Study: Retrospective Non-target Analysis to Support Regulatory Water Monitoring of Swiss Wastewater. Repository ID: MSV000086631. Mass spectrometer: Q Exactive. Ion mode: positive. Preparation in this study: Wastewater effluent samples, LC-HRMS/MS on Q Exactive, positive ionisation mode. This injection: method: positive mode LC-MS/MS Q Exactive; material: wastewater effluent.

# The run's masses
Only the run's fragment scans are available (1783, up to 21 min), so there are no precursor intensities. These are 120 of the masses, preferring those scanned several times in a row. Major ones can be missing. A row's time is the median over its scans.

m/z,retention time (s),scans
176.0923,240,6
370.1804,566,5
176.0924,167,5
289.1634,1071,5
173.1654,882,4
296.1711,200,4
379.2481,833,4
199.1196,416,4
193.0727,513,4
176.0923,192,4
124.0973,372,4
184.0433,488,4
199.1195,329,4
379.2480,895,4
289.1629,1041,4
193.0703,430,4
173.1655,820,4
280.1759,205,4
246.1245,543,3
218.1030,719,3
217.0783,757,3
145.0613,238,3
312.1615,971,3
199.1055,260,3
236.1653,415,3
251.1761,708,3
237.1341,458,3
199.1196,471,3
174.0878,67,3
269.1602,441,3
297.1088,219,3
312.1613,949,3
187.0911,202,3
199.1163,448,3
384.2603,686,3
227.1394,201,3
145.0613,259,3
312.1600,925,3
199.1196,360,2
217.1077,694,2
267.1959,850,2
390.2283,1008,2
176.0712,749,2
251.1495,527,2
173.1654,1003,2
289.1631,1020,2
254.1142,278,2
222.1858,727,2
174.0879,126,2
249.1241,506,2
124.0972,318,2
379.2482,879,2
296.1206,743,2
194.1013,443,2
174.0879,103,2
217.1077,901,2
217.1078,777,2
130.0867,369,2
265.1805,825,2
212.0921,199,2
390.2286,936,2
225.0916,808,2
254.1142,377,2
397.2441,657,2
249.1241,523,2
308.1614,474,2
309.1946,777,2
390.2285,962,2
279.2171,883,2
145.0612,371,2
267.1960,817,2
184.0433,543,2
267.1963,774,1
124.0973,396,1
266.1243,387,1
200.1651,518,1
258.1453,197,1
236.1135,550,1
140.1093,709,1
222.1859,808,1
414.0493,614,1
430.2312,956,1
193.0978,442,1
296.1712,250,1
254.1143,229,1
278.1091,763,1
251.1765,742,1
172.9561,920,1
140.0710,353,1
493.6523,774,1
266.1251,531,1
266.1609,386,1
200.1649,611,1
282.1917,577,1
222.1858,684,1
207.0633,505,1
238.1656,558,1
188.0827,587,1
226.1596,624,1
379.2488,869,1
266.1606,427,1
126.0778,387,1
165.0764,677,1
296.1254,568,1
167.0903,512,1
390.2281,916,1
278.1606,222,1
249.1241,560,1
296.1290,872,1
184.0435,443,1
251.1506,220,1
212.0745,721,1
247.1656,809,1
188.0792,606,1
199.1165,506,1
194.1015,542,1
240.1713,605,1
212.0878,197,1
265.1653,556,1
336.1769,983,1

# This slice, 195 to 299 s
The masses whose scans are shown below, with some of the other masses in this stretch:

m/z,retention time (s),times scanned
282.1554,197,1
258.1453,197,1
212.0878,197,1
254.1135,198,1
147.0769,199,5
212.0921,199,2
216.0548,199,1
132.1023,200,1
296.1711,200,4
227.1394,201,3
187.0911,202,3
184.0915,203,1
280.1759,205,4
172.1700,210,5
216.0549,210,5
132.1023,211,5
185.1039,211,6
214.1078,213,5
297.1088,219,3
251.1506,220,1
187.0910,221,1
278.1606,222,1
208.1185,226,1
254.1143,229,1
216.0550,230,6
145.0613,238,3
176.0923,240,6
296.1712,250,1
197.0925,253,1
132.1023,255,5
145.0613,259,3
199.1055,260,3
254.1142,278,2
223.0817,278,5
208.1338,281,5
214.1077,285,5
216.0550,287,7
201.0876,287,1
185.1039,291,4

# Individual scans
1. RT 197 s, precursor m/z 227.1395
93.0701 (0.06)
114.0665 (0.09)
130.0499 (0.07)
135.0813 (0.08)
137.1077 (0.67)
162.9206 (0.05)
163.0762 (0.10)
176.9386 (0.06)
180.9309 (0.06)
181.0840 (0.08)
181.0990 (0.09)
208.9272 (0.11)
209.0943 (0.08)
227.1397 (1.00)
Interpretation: Best ion formula, uncertain: C11H19N2O3+. Another ion of the same compound would help confirm this. (p = 0.61).
Peak assignments: 227.1397 precursor; 163.0762 C10H11O2+; 137.1077 C8H13N2+; 135.0813 C9H11O+; 130.0499 C5H8NO3+; 93.0701 C7H9+

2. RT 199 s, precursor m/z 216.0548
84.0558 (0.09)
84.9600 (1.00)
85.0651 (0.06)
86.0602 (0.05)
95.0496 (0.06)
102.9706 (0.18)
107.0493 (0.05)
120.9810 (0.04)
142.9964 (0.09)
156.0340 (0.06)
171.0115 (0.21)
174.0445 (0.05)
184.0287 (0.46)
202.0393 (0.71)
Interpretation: Likely calcium adduct ion: CaC7H14NO4+. (p = 0.68)

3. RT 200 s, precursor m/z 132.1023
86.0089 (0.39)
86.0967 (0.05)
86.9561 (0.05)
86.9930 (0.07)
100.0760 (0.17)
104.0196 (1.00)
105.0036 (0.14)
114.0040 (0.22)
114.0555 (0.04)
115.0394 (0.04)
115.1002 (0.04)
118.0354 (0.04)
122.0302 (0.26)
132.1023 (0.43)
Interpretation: C6H14NO2+; most likely C6H13NO2 as [M+H]+. No structure assigned. Some main peaks are unassigned, so the spectrum may be mixed.

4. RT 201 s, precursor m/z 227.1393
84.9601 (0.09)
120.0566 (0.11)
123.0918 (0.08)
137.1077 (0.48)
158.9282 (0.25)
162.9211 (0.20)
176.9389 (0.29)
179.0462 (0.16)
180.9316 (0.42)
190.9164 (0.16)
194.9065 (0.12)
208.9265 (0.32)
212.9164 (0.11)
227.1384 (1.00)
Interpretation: Fragments with one fitting formula: 137.1077 C8H13N2+, 123.0918 C7H11N2+.

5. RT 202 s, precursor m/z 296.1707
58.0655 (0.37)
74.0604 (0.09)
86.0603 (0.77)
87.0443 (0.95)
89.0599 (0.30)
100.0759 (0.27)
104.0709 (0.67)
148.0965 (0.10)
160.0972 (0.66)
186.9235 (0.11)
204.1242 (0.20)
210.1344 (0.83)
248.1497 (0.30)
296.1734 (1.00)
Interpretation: Candidate ion formulas, none certain: C12H26NO7+ 0.59. Under C12H26NO7+: peaks explained: 248.1497 C11H22NO5+, 210.1344 C8H20NO5+, 204.1242 C9H18NO4+, 160.0972 C7H14NO3+, 89.0599 C4H9O2+, 87.0443 C4H7O2+.

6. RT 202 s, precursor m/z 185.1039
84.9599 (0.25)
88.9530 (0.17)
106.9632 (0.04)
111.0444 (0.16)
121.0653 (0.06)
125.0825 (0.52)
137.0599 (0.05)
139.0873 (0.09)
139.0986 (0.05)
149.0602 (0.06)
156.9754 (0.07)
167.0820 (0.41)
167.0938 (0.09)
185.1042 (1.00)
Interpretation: Best ion formula, uncertain: C7H13N4O2+. The call may need more than this one scan.

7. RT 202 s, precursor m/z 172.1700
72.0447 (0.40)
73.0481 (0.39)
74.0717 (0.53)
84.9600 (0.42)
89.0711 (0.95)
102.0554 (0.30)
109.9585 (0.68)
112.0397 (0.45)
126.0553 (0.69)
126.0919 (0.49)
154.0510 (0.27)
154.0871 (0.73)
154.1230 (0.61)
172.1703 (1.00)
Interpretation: Best ion formula, uncertain: C10H22NO+.

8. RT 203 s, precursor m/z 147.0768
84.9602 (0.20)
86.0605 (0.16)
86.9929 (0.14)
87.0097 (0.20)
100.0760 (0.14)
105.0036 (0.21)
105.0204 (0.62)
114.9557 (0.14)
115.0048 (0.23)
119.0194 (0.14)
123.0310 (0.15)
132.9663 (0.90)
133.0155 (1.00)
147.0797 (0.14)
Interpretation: Composition C5H11N2O3+; not identified further. A better scan would help confirm this. Some main peaks are unassigned, so the spectrum may be mixed.

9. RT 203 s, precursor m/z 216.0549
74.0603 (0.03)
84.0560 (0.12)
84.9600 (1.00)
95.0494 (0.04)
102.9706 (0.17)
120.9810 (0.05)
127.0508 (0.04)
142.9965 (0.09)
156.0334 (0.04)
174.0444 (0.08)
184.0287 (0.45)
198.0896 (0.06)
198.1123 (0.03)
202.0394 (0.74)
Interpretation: Likely calcium adduct ion: CaC7H14NO4+. (p = 0.68)

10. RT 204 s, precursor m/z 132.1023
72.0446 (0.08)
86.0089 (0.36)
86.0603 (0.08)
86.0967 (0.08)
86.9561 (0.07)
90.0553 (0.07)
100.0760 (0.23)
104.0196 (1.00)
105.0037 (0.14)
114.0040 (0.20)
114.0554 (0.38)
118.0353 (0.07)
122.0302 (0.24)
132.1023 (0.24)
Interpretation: C6H14NO2+; most likely C6H13NO2 as [M+H]+. No structure assigned. Some main peaks are unassigned, so the spectrum may be mixed.

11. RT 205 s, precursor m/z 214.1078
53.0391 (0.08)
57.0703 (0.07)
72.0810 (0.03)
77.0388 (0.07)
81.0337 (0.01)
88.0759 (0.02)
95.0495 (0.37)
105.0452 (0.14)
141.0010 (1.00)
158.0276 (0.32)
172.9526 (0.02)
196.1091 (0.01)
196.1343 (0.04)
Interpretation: Best ion formula, uncertain: C10H16NO4+. The call may need more than this one scan. Some main peaks are unassigned, so the spectrum may be mixed.

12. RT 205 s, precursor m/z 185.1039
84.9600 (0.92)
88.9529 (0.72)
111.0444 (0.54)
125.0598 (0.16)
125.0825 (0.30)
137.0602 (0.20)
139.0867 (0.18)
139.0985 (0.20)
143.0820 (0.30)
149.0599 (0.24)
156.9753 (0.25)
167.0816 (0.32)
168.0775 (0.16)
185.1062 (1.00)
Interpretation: Losses from the precursor: NH3 to 168.0775, CH2O2 to 139.0985, C2H4O2 to 125.0825. Fragments with one fitting formula: 168.0775 C7H10N3O2+, 143.0820 C6H11N2O2+, 139.0985 C6H11N4+, 139.0867 C7H11N2O+, 125.0825 C5H9N4+, 125.0598 C7H9O2+, 111.0444 C6H7O2+.

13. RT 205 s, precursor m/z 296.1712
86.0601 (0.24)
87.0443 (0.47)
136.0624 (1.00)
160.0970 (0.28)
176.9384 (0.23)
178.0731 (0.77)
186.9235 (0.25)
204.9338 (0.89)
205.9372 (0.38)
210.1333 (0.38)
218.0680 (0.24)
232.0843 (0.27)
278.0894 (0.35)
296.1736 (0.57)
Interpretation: Composition C12H26NO7+; not identified further. A better scan would help confirm this.

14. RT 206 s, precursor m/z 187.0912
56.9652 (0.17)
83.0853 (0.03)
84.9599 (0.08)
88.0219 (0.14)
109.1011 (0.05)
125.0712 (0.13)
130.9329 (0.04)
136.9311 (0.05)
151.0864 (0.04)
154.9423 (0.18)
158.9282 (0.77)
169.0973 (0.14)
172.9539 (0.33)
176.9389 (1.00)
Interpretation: Fragments with one fitting formula: 125.0712 C6H9N2O+, 109.1011 C8H13+.

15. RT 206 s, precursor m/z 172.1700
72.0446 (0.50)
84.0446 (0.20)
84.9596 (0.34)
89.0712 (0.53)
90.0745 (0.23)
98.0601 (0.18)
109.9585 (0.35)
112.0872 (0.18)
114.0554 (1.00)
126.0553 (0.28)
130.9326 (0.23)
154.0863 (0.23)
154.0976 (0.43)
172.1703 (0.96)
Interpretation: Best ion formula, uncertain: C10H22NO+.

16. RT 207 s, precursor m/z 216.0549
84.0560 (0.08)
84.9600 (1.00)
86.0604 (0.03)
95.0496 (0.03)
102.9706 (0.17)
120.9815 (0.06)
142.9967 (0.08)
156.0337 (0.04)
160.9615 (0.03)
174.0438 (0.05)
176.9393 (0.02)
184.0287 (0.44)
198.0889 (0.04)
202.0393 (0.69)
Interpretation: Likely calcium adduct ion: CaC7H14NO4+. (p = 0.68)

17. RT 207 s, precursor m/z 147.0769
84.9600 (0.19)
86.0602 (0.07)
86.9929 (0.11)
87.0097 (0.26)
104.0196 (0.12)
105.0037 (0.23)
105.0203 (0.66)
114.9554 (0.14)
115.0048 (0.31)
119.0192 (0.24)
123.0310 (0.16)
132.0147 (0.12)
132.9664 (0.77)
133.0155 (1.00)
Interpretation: Composition C5H11N2O3+; not identified further. A better scan would help confirm this. Some main peaks are unassigned, so the spectrum may be mixed.

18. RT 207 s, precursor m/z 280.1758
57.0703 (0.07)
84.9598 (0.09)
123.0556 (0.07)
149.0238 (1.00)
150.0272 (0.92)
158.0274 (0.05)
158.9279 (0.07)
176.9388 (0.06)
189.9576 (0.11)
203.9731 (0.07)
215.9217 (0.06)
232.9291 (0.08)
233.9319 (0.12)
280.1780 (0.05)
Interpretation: Fragments with one fitting formula: 123.0556 C6H7N2O+, 57.0703 C4H9+.

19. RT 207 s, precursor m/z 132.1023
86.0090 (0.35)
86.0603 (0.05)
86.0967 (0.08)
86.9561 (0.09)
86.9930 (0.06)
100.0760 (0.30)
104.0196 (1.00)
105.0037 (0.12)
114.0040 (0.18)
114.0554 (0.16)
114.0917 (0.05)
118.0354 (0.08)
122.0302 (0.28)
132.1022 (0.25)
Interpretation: C6H14NO2+; most likely C6H13NO2 as [M+H]+. No structure assigned. Some main peaks are unassigned, so the spectrum may be mixed.

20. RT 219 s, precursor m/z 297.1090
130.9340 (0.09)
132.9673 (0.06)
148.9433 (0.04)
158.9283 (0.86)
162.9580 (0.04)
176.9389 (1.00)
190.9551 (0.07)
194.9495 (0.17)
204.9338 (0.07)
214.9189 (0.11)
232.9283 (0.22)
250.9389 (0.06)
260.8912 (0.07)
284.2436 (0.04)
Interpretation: Reads as inorganic or metal-containing ion. (p = 0.80)

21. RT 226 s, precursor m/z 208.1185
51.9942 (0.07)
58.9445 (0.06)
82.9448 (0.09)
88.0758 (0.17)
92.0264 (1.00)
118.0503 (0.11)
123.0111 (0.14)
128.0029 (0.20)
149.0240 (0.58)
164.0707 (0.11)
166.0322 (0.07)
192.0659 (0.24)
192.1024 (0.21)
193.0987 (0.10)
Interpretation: Fragments with one fitting formula: 118.0503 C4H8NO3+, 88.0758 C4H10NO+.

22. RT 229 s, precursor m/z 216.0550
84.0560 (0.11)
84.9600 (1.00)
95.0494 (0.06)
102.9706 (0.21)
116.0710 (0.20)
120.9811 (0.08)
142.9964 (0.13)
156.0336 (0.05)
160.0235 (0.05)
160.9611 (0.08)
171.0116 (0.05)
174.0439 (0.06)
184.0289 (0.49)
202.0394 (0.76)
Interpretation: Likely calcium adduct ion: CaC7H14NO4+. (p = 0.68)

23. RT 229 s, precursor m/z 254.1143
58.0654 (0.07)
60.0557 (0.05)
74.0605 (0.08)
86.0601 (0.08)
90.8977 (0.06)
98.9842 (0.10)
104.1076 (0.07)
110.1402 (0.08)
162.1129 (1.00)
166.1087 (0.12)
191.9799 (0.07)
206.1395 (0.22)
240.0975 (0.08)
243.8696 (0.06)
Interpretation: Fragments with one fitting formula: 162.1129 C7H16NO3+, 104.1076 C5H14NO+, 86.0601 C4H8NO+, 74.0605 C3H8NO+, 58.0654 C3H8N+. Candidate ion formulas, none certain: C11H16N3O4+ 0.29.

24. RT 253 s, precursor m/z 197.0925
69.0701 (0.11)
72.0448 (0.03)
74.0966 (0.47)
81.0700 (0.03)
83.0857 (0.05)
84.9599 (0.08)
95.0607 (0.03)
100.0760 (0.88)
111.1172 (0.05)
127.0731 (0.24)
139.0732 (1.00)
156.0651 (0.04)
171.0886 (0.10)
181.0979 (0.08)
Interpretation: Fragments with one fitting formula: 100.0760 C5H10NO+, 69.0701 C5H9+.

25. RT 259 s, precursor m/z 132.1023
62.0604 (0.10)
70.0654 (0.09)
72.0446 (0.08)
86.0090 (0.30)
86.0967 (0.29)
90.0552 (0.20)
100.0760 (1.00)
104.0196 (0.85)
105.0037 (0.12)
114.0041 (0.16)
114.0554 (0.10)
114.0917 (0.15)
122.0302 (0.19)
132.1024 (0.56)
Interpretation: C6H14NO2+; most likely C6H13NO2 as [M+H]+. No structure assigned. (p = 0.94).
Peak assignments: 132.1024 precursor; 114.0917 C6H12NO+; 100.0760 C5H10NO+; 90.0552 C3H8NO2+; 86.0967 C5H12N+; 72.0446 C3H6NO+; 70.0654 C4H8N+; 62.0604 C2H8NO+

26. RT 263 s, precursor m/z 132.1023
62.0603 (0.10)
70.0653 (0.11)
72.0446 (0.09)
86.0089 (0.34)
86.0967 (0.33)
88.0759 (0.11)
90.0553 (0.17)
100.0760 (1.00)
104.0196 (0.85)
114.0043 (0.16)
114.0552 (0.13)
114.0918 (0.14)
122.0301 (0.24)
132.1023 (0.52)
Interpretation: C6H14NO2+; most likely C6H13NO2 as [M+H]+. No structure assigned. (p = 0.94).
Peak assignments: 132.1023 precursor; 114.0918 C6H12NO+; 100.0760 C5H10NO+; 90.0553 C3H8NO2+; 88.0759 C4H10NO+; 86.0967 C5H12N+; 72.0446 C3H6NO+; 70.0653 C4H8N+; 62.0603 C2H8NO+

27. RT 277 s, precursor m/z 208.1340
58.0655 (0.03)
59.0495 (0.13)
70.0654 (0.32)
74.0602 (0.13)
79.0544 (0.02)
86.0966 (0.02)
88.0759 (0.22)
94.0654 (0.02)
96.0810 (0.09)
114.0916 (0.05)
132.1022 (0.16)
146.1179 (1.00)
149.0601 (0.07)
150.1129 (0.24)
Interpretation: Composition C12H18NO2+; not identified further.

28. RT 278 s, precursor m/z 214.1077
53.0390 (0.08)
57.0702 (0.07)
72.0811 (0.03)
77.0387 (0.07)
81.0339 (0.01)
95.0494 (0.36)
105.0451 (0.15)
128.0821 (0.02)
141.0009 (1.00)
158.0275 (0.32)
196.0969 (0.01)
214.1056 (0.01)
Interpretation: Fragments with one fitting formula: 105.0451 C6H5N2+, 95.0494 C6H7O+, 77.0387 C6H5+, 57.0702 C4H9+, 53.0390 C4H5+.

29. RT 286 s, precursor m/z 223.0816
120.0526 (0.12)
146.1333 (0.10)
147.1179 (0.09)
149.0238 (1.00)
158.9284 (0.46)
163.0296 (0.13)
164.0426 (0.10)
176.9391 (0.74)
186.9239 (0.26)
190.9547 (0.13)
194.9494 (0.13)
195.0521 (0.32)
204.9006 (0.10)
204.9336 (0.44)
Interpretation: Reads as inorganic or metal-containing ion. A better scan would help confirm this. (p = 0.78)

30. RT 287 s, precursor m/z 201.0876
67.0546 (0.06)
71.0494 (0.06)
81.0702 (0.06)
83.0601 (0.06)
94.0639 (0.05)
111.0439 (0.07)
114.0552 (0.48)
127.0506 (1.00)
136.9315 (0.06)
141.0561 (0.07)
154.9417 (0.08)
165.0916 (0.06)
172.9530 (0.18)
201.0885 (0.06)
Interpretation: Best ion formula, uncertain: C8H13N2O4+. (p = 0.68).
Structure candidates for C8H12N2O4 [M+H]+, most likely first: 1-(2-hydroxyethoxymethyl)-5-methylpyrimidine-2,4-dione, Cc1cn(COCCO)c(=O)[nH]c1=O (0.07); Cc1c[nH]c(=O)n(CC(O)CO)c1=O (0.03); something else (0.90)
Peak assignments: 201.0885 precursor; 127.0506 C5H7N2O2+; 114.0552 C5H8NO2+; 111.0439 C6H7O2+; 83.0601 C4H7N2+; 81.0702 C6H9+; 71.0494 C4H7O+; 67.0546 C5H7+

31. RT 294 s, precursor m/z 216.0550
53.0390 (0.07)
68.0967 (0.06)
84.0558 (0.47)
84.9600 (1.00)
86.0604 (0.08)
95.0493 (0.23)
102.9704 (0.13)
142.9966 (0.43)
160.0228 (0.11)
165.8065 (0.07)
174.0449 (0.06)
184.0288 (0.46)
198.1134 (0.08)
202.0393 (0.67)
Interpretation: Losses from the precursor: CH4O to 184.0288. Fragments with one fitting formula: 95.0493 C6H7O+, 86.0604 C4H8NO+, 84.0558 C3H6N3+, 53.0390 C4H5+.

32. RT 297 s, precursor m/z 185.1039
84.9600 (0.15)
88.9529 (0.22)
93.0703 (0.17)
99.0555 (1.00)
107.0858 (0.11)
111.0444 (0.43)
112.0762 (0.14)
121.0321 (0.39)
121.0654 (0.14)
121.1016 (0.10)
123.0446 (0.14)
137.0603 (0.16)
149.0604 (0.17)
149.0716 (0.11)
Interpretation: Composition C7H13N4O2+; not identified further.

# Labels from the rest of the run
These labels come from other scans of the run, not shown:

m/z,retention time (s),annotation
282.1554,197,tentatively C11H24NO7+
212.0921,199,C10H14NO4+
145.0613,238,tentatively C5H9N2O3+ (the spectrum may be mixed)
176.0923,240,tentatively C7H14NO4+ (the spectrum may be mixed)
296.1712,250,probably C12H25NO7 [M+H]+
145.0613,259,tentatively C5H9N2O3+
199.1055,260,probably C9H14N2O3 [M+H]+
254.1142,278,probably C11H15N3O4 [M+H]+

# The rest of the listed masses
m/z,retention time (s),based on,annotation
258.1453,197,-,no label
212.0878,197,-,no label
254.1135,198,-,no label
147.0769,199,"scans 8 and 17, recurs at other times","probably C5H11N2O3+ (the spectrum may be mixed) (perhaps background, or a peak's tail)"
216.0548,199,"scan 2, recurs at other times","probably a calcium adduct ion (perhaps background, or a peak's tail)"
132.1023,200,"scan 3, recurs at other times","probably C6H13NO2 [M+H]+ (the spectrum may be mixed) (perhaps background, or a peak's tail)"
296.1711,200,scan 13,probably C12H26NO7+
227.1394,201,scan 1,tentatively C11H19N2O3+
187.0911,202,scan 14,no label
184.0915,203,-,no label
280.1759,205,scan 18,no label
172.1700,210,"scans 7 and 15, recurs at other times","tentatively C10H22NO+ (perhaps background, or a peak's tail)"
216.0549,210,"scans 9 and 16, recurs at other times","probably a calcium adduct ion (perhaps background, or a peak's tail)"
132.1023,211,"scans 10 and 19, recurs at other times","probably C6H13NO2 [M+H]+ (the spectrum may be mixed) (perhaps background, or a peak's tail)"
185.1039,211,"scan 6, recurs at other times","tentatively C7H13N4O2+ (perhaps background, or a peak's tail)"
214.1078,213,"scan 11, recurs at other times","tentatively C10H16NO4+ (the spectrum may be mixed) (perhaps background, or a peak's tail)"
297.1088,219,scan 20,probably an inorganic or metal-containing ion
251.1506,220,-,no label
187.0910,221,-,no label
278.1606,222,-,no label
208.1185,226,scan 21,no label
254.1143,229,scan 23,no label
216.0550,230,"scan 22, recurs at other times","probably a calcium adduct ion (perhaps background, or a peak's tail)"
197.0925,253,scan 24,no label
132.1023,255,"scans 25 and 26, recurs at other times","probably C6H13NO2 [M+H]+ (perhaps background, or a peak's tail)"
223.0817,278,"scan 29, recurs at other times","probably an inorganic or metal-containing ion (perhaps background, or a peak's tail)"
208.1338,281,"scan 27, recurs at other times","probably C12H18NO2+ (perhaps background, or a peak's tail)"
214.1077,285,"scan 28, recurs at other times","no label (perhaps background, or a peak's tail)"
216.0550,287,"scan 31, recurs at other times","no label (perhaps background, or a peak's tail)"
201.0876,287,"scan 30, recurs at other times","tentatively C8H13N2O4+ (perhaps background, or a peak's tail)"
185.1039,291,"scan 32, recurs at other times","probably C7H13N4O2+ (perhaps background, or a peak's tail)"